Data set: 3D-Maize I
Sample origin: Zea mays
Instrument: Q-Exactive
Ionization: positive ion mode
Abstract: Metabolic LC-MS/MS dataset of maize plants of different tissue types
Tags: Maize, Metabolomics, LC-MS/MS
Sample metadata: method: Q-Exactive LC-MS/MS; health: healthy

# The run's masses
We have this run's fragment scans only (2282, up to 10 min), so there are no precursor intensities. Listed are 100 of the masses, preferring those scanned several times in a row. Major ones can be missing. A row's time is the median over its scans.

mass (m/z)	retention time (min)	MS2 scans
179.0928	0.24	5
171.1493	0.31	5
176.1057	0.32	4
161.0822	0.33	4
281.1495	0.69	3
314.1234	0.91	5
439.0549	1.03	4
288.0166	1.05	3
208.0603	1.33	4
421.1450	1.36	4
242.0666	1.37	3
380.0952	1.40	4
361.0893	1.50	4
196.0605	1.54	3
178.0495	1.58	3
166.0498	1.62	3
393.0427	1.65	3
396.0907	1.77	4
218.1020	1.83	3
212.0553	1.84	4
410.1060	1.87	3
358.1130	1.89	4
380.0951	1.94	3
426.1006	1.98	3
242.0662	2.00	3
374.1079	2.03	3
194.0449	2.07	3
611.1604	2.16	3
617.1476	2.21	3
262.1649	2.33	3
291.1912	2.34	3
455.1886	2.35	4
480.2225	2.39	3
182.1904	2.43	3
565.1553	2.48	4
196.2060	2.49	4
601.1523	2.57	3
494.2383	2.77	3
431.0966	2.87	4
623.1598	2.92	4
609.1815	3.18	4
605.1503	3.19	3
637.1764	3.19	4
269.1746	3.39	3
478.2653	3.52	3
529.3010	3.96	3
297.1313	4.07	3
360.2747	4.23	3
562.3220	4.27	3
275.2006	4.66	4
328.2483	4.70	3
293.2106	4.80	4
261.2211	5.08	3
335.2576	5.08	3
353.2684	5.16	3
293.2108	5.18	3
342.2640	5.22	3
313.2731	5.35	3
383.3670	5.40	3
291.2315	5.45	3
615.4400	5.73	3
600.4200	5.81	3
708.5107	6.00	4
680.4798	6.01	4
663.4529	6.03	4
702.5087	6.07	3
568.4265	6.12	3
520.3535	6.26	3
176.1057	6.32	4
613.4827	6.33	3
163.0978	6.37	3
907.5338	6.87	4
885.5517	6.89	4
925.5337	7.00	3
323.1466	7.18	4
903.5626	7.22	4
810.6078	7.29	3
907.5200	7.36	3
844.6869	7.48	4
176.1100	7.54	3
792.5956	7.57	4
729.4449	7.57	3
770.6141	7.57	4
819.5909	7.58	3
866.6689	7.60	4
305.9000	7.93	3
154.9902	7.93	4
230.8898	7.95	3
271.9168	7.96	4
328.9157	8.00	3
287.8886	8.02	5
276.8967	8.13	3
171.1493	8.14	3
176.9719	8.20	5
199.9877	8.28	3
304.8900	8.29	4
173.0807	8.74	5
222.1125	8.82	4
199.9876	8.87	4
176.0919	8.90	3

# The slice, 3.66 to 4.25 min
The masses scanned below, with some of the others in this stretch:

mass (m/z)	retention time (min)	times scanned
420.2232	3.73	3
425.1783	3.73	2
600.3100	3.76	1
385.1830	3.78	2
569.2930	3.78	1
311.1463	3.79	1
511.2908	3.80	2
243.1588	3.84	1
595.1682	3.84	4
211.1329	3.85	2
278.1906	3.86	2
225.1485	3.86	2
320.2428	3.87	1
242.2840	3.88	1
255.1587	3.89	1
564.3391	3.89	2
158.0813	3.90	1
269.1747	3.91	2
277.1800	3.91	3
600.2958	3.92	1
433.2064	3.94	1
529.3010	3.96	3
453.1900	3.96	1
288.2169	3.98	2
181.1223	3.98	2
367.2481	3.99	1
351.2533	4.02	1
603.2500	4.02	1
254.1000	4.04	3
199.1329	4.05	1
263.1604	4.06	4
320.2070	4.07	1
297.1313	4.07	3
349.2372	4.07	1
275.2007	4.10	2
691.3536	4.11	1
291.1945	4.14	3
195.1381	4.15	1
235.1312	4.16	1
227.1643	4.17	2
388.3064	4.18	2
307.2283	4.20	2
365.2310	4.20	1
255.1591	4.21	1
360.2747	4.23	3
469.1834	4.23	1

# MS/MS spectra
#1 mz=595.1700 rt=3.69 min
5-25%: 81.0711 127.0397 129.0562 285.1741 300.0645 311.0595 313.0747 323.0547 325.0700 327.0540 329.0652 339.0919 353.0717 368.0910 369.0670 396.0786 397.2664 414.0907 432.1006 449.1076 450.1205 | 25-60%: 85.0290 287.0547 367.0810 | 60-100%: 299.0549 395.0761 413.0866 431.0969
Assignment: By mass alone: 127.0397 C6H7O3+, 85.0290 C4H5O2+. No confident formula. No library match.

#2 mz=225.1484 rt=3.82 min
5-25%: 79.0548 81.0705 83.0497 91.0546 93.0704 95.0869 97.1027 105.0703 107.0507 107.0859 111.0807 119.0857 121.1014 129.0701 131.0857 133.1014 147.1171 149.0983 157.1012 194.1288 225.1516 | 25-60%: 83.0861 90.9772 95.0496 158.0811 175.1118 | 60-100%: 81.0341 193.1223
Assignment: C13H21O3+; most likely C13H20O3 as [M+H]+. No structure assigned.
Peak formulas, by exact mass: m/z 79.0548 C6H7+; m/z 81.0341 C5H5O+; m/z 81.0705 C6H9+; m/z 83.0497 C5H7O+; m/z 83.0861 C6H11+; m/z 91.0546 C7H7+; m/z 93.0704 C7H9+; m/z 95.0496 C6H7O+; m/z 105.0703 C8H9+; m/z 107.0859 C8H11+; m/z 111.0807 C7H11O+; m/z 119.0857 C9H11+; m/z 129.0701 C10H9+; m/z 131.0857 C10H11+; m/z 133.1014 C10H13+; m/z 147.1171 C11H15+; m/z 157.1012 C12H13+; m/z 175.1118 C12H15O+; m/z 193.1223 C12H17O2+; m/z 225.1516 C13H21O3+ precursor
Candidates for C13H20O3 [M+H]+, with the chance of each: methyl 8-(furan-2-yl)octanoate, COC(=O)CCCCCCCc1ccco1, p=35%; not listed, p=65%

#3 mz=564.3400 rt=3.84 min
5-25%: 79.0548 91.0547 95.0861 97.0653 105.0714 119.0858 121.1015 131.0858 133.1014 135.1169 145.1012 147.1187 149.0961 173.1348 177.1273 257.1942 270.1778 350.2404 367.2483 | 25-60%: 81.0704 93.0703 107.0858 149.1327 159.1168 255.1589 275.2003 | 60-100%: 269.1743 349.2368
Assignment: C27H50NO11+; most likely C27H46O11 as [M+NH4]+. No structure assigned. This scan alone may not settle the call.
Peak formulas, by exact mass: m/z 79.0548 C6H7+; m/z 81.0704 C6H9+; m/z 91.0547 C7H7+; m/z 93.0703 C7H9+; m/z 95.0861 C7H11+; m/z 97.0653 C6H9O+; m/z 107.0858 C8H11+; m/z 119.0858 C9H11+; m/z 131.0858 C10H11+; m/z 133.1014 C10H13+; m/z 135.1169 C10H15+; m/z 145.1012 C11H13+; m/z 149.0961 C10H13O+; m/z 149.1327 C11H17+; m/z 159.1168 C12H15+; m/z 177.1273 C12H17O+; m/z 255.1589 C14H23O4+; m/z 269.1743 C15H25O4+; m/z 275.2003 C18H27O2+; m/z 367.2483 C21H35O5+

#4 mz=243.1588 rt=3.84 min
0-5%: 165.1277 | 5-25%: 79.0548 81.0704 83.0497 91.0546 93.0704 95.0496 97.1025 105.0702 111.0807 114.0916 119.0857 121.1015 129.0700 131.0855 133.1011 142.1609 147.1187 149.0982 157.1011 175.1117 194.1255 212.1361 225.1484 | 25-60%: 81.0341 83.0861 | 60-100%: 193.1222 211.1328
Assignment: C13H23O4+; most likely C13H22O4 as [M+H]+. No structure assigned.
Peak formulas, by exact mass: m/z 79.0548 C6H7+; m/z 81.0341 C5H5O+; m/z 81.0704 C6H9+; m/z 83.0497 C5H7O+; m/z 83.0861 C6H11+; m/z 91.0546 C7H7+; m/z 93.0704 C7H9+; m/z 95.0496 C6H7O+; m/z 105.0702 C8H9+; m/z 111.0807 C7H11O+; m/z 119.0857 C9H11+; m/z 129.0700 C10H9+; m/z 131.0855 C10H11+; m/z 133.1011 C10H13+; m/z 157.1011 C12H13+; m/z 165.1277 C11H17O+; m/z 175.1117 C12H15O+; m/z 193.1222 C12H17O2+; m/z 211.1328 C12H19O3+; m/z 225.1484 C13H21O3+

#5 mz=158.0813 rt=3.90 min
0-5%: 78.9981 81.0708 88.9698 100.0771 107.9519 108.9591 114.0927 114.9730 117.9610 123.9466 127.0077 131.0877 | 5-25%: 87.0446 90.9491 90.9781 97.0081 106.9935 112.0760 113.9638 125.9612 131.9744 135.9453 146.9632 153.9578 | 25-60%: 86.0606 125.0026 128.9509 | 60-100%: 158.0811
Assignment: The ion is C7H12NO3+. This ion alone may not settle the call.

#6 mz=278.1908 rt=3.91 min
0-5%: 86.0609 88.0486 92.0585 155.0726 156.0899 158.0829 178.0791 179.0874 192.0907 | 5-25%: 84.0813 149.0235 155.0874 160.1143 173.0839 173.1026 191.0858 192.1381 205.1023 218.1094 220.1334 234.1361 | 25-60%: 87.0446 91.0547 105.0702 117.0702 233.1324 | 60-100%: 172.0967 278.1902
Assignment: The ion is C20H24N+.

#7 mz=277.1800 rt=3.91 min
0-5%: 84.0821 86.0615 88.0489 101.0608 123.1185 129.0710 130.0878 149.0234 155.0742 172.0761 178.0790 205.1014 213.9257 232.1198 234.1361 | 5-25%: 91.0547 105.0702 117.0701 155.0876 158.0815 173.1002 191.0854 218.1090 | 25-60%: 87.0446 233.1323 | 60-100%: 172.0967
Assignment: Tentative composition C17H25O3+. The call may need more than this one scan. Some main peaks are unassigned, so the spectrum may be mixed.

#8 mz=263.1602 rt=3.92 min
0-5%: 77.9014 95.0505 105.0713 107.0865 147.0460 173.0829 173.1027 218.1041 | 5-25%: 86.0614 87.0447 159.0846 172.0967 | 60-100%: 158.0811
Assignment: Tentative composition C11H23N2O5+.
Peak formulas, by exact mass: m/z 87.0447 C4H7O2+; m/z 158.0811 C7H12NO3+; m/z 172.0967 C8H14NO3+
Candidates, with the chance of each: NCCOCCOCCNC(=O)CCCC(=O)O as [M+H]+, p=6%; 2-(butanoylamino)-5-ethoxy-5-oxopentanoic acid, CCCC(=O)NC(CCC(=O)OCC)C(=O)O as [M+NH4]+, p=6%; not listed, p=88%

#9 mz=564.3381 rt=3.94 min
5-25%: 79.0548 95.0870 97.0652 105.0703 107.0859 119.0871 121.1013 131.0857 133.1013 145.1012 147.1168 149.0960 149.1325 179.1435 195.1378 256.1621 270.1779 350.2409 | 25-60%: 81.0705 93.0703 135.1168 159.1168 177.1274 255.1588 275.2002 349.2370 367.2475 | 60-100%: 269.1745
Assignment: C27H50NO11+; most likely C27H46O11 as [M+NH4]+. No structure assigned.
Peak formulas, by exact mass: m/z 79.0548 C6H7+; m/z 81.0705 C6H9+; m/z 93.0703 C7H9+; m/z 97.0652 C6H9O+; m/z 105.0703 C8H9+; m/z 107.0859 C8H11+; m/z 131.0857 C10H11+; m/z 133.1013 C10H13+; m/z 135.1168 C10H15+; m/z 145.1012 C11H13+; m/z 147.1168 C11H15+; m/z 149.0960 C10H13O+; m/z 149.1325 C11H17+; m/z 159.1168 C12H15+; m/z 177.1274 C12H17O+; m/z 179.1435 C12H19O+; m/z 195.1378 C12H19O2+; m/z 255.1588 C14H23O4+; m/z 269.1745 C15H25O4+; m/z 275.2002 C18H27O2+; m/z 367.2475 C21H35O5+

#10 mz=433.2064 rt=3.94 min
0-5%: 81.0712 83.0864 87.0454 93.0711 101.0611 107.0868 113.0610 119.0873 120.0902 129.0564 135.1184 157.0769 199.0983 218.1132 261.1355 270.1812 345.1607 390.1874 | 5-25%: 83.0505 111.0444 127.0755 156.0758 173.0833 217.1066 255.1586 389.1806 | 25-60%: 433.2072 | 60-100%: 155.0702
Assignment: [M+H]+ of C20H32O10; best candidate, uncertain: 1,4,7,14,17,20-hexaoxacyclohexacosane-8,13,21,26-tetrone, O=C1CCCCC(=O)OCCOCCOC(=O)CCCCC(=O)OCCOCCO1. Likely class: Carboxylic acids and derivatives.
Peak formulas, by exact mass: m/z 111.0444 C6H7O2+; m/z 127.0755 C7H11O2+; m/z 155.0702 C8H11O3+; m/z 217.1066 C10H17O5+; m/z 255.1586 C14H23O4+; m/z 389.1806 C18H29O9+; m/z 433.2072 C20H33O10+ precursor
Candidates for C20H32O10 [M+H]+, with the chance of each: 1,4,7,14,17,20-hexaoxacyclohexacosane-8,13,21,26-tetrone, O=C1CCCCC(=O)OCCOCCOC(=O)CCCCC(=O)OCCOCCO1, p=66%; not listed, p=34%

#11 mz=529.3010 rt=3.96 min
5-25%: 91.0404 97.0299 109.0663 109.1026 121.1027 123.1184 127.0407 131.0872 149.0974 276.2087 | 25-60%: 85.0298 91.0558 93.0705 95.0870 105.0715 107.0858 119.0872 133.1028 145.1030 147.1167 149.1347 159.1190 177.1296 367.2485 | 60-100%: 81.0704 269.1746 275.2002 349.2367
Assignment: Comes out with scan 3, and the two masses fit one molecule, C27H46O11, as [M+NH4]+ there and [M+H-H2O]+ here. So this ion is probably C27H45O10+.
Peak formulas, by exact mass: m/z 81.0704 C6H9+; m/z 93.0705 C7H9+; m/z 107.0858 C8H11+; m/z 147.1167 C11H15+; m/z 269.1746 C15H25O4+; m/z 275.2002 C18H27O2+; m/z 276.2087 C18H28O2+•; m/z 349.2367 C21H33O4+; m/z 367.2485 C21H35O5+

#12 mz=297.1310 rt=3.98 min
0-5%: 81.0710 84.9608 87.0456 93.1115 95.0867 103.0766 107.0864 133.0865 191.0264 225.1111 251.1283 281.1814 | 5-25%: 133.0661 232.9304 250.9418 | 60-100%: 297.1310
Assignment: Tentative composition C13H22NaO6+. The call may need more than this one scan.

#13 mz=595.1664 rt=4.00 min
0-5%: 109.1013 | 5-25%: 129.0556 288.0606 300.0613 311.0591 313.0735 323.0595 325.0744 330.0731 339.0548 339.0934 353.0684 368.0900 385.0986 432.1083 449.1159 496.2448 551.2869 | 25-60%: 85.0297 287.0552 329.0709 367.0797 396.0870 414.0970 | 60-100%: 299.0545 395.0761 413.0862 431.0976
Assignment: By mass alone: 129.0556 C6H9O3+. No confident formula. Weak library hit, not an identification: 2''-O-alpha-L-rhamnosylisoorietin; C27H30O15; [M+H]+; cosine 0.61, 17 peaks.

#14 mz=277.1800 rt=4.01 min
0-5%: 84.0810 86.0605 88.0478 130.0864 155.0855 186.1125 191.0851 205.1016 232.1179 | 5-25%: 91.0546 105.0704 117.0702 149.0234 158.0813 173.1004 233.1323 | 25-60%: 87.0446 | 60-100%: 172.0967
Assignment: Tentative composition C17H25O3+. The call may need more than this one scan. Some main peaks are unassigned, so the spectrum may be mixed.

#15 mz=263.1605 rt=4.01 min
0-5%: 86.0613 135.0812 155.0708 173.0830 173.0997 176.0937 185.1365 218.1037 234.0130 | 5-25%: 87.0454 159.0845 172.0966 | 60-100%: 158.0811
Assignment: Tentative composition C11H23N2O5+.
Peak formulas, by exact mass: m/z 158.0811 C7H12NO3+; m/z 172.0966 C8H14NO3+; m/z 218.1037 C9H16NO5+
Candidates, with the chance of each: NCCOCCOCCNC(=O)CCCC(=O)O as [M+H]+, p=6%; 2-(butanoylamino)-5-ethoxy-5-oxopentanoic acid, CCCC(=O)NC(CCC(=O)OCC)C(=O)O as [M+NH4]+, p=6%; not listed, p=88%

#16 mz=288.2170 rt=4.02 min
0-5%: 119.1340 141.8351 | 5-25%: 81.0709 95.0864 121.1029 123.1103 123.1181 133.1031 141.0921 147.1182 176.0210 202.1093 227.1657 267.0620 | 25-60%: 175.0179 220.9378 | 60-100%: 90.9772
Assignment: The ion is C15H30NO4+. This scan alone may not settle the call. Some main peaks are unassigned, so the spectrum may be mixed.

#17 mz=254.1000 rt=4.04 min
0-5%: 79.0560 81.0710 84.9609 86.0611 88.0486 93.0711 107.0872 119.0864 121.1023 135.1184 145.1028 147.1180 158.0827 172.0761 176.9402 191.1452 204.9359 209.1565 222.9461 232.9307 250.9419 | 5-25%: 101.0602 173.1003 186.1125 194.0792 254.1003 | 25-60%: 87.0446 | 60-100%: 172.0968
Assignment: [M+Na]+ of C10H17NO5; best candidate, uncertain: 2-[acetyl(2-acetyloxyethyl)amino]ethyl acetate, CC(=O)OCCN(CCOC(C)=O)C(C)=O. Likely class: Carboxylic acids and derivatives.
Peak formulas, by exact mass: m/z 87.0446 C4H7O2+; m/z 101.0602 C5H9O2+; m/z 172.0968 C8H14NO3+; m/z 186.1125 C9H16NO3+; m/z 194.0792 C8H13NNaO3+; m/z 254.1003 C10H17NNaO5+ precursor
Candidates for C10H17NO5 [M+Na]+, with the chance of each: 2-[acetyl(2-acetyloxyethyl)amino]ethyl acetate, CC(=O)OCCN(CCOC(C)=O)C(C)=O, p=64%; not listed, p=36%

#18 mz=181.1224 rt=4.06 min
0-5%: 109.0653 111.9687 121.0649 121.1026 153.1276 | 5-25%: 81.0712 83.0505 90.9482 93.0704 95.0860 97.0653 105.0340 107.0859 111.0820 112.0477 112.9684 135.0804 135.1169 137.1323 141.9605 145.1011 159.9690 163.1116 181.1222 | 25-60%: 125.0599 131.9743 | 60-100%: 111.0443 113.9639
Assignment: C11H17O2+; most likely C11H16O2 as [M+H]+. No structure assigned.
Peak formulas, by exact mass: m/z 93.0704 C7H9+; m/z 95.0860 C7H11+; m/z 97.0653 C6H9O+; m/z 107.0859 C8H11+; m/z 109.0653 C7H9O+; m/z 111.0443 C6H7O2+; m/z 121.0649 C8H9O+; m/z 125.0599 C7H9O2+; m/z 135.0804 C9H11O+; m/z 135.1169 C10H15+; m/z 137.1323 C10H17+; m/z 145.1011 C11H13+; m/z 153.1276 C10H17O+; m/z 163.1116 C11H15O+; m/z 181.1222 C11H17O2+ precursor

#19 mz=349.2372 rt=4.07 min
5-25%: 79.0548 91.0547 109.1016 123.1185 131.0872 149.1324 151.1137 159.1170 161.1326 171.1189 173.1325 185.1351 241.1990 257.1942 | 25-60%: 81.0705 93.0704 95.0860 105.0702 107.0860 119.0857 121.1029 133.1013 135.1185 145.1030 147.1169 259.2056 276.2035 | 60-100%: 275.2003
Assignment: The ion is C21H33O4+.
Peak formulas, by exact mass: m/z 79.0548 C6H7+; m/z 81.0705 C6H9+; m/z 91.0547 C7H7+; m/z 93.0704 C7H9+; m/z 95.0860 C7H11+; m/z 105.0702 C8H9+; m/z 107.0860 C8H11+; m/z 109.1016 C8H13+; m/z 119.0857 C9H11+; m/z 133.1013 C10H13+; m/z 147.1169 C11H15+; m/z 149.1324 C11H17+; m/z 159.1170 C12H15+; m/z 161.1326 C12H17+; m/z 173.1325 C13H17+; m/z 259.2056 C18H27O+; m/z 275.2003 C18H27O2+
Candidates for C21H34O5 [M+H-H2O]+, with the chance of each: CCC=CCC1C(=O)C=CC1CCCCCCCC(=O)OCC(O)CO, p=38%; not listed, p=62%

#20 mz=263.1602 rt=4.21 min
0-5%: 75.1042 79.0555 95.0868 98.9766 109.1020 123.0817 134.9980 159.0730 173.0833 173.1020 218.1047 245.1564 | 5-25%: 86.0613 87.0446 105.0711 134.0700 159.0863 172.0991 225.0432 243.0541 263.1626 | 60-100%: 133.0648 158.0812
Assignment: Tentative composition C11H23N2O5+. This scan alone may not settle the call.
Peak formulas, by exact mass: m/z 87.0446 C4H7O2+; m/z 105.0711 C8H9+; m/z 133.0648 C9H9O+; m/z 158.0812 C7H12NO3+; m/z 172.0991 C11H12N2+•; m/z 263.1626 C11H23N2O5+ precursor

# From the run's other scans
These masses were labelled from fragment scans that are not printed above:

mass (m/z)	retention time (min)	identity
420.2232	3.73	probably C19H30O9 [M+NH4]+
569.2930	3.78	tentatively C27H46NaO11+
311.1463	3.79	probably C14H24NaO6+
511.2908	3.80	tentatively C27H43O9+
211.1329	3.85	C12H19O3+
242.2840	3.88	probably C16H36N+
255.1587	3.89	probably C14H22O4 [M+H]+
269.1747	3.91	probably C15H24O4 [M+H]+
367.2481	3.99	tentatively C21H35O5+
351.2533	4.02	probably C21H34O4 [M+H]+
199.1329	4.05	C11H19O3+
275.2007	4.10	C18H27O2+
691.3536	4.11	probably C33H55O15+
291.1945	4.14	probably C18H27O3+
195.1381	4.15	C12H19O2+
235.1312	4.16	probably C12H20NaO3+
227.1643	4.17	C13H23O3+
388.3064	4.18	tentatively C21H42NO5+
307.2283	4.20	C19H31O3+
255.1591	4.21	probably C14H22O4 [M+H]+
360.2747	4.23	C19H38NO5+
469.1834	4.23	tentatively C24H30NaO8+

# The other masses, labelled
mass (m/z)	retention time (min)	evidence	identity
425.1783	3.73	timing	probably [M+Na]+ of the molecule that gives 420.2232 (C19H30O9)
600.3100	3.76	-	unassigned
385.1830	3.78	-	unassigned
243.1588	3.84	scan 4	probably C13H22O4 [M+H]+
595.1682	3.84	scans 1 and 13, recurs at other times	unassigned (perhaps background, or a peak's tail)
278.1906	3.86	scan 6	probably C20H24N+
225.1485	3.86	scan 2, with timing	probably [M+H-H2O]+ of the molecule that gives 243.1588 (C13H22O4)
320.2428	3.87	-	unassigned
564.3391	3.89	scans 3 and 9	probably C27H46O11 [M+NH4]+
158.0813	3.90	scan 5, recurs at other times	probably C7H12NO3+ (perhaps background, or a peak's tail)
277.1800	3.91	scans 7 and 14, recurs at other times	tentatively C17H25O3+ (the spectrum may be mixed) (perhaps background, or a peak's tail)
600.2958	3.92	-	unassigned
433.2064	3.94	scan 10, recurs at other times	tentatively 1,4,7,14,17,20-hexaoxacyclohexacosane-8,13,21,26-tetrone, C20H32O10 [M+H]+, usually a lab contaminant (perhaps background, or a peak's tail)
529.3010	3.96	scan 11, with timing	probably [M+H-H2O]+ of the molecule that gives 564.3391 (C27H46O11)
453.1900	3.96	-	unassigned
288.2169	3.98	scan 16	probably C15H30NO4+ (the spectrum may be mixed)
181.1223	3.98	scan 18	probably C11H16O2 [M+H]+
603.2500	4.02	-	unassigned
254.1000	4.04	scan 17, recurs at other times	tentatively 2-[acetyl(2-acetyloxyethyl)amino]ethyl acetate, C10H17NO5 [M+Na]+, usually a lab contaminant (perhaps background, or a peak's tail)
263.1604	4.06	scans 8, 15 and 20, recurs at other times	tentatively C11H23N2O5+ (perhaps background, or a peak's tail)
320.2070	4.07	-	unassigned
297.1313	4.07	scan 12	tentatively C13H22NaO6+
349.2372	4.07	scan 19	C21H33O4+
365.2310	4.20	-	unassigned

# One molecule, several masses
- At 3.73 min, 2 masses probably come from one molecule, C19H30O9: 420.2232 [M+NH4]+ and 425.1783 [M+Na]+.
- At 3.84 min, 2 masses probably come from one molecule, C13H22O4: 243.1588 [M+H]+ and 225.1485 [M+H-H2O]+.
- At 3.89 min, 2 masses probably come from one molecule, C27H46O11: 564.3391 [M+NH4]+ and 529.3010 [M+H-H2O]+.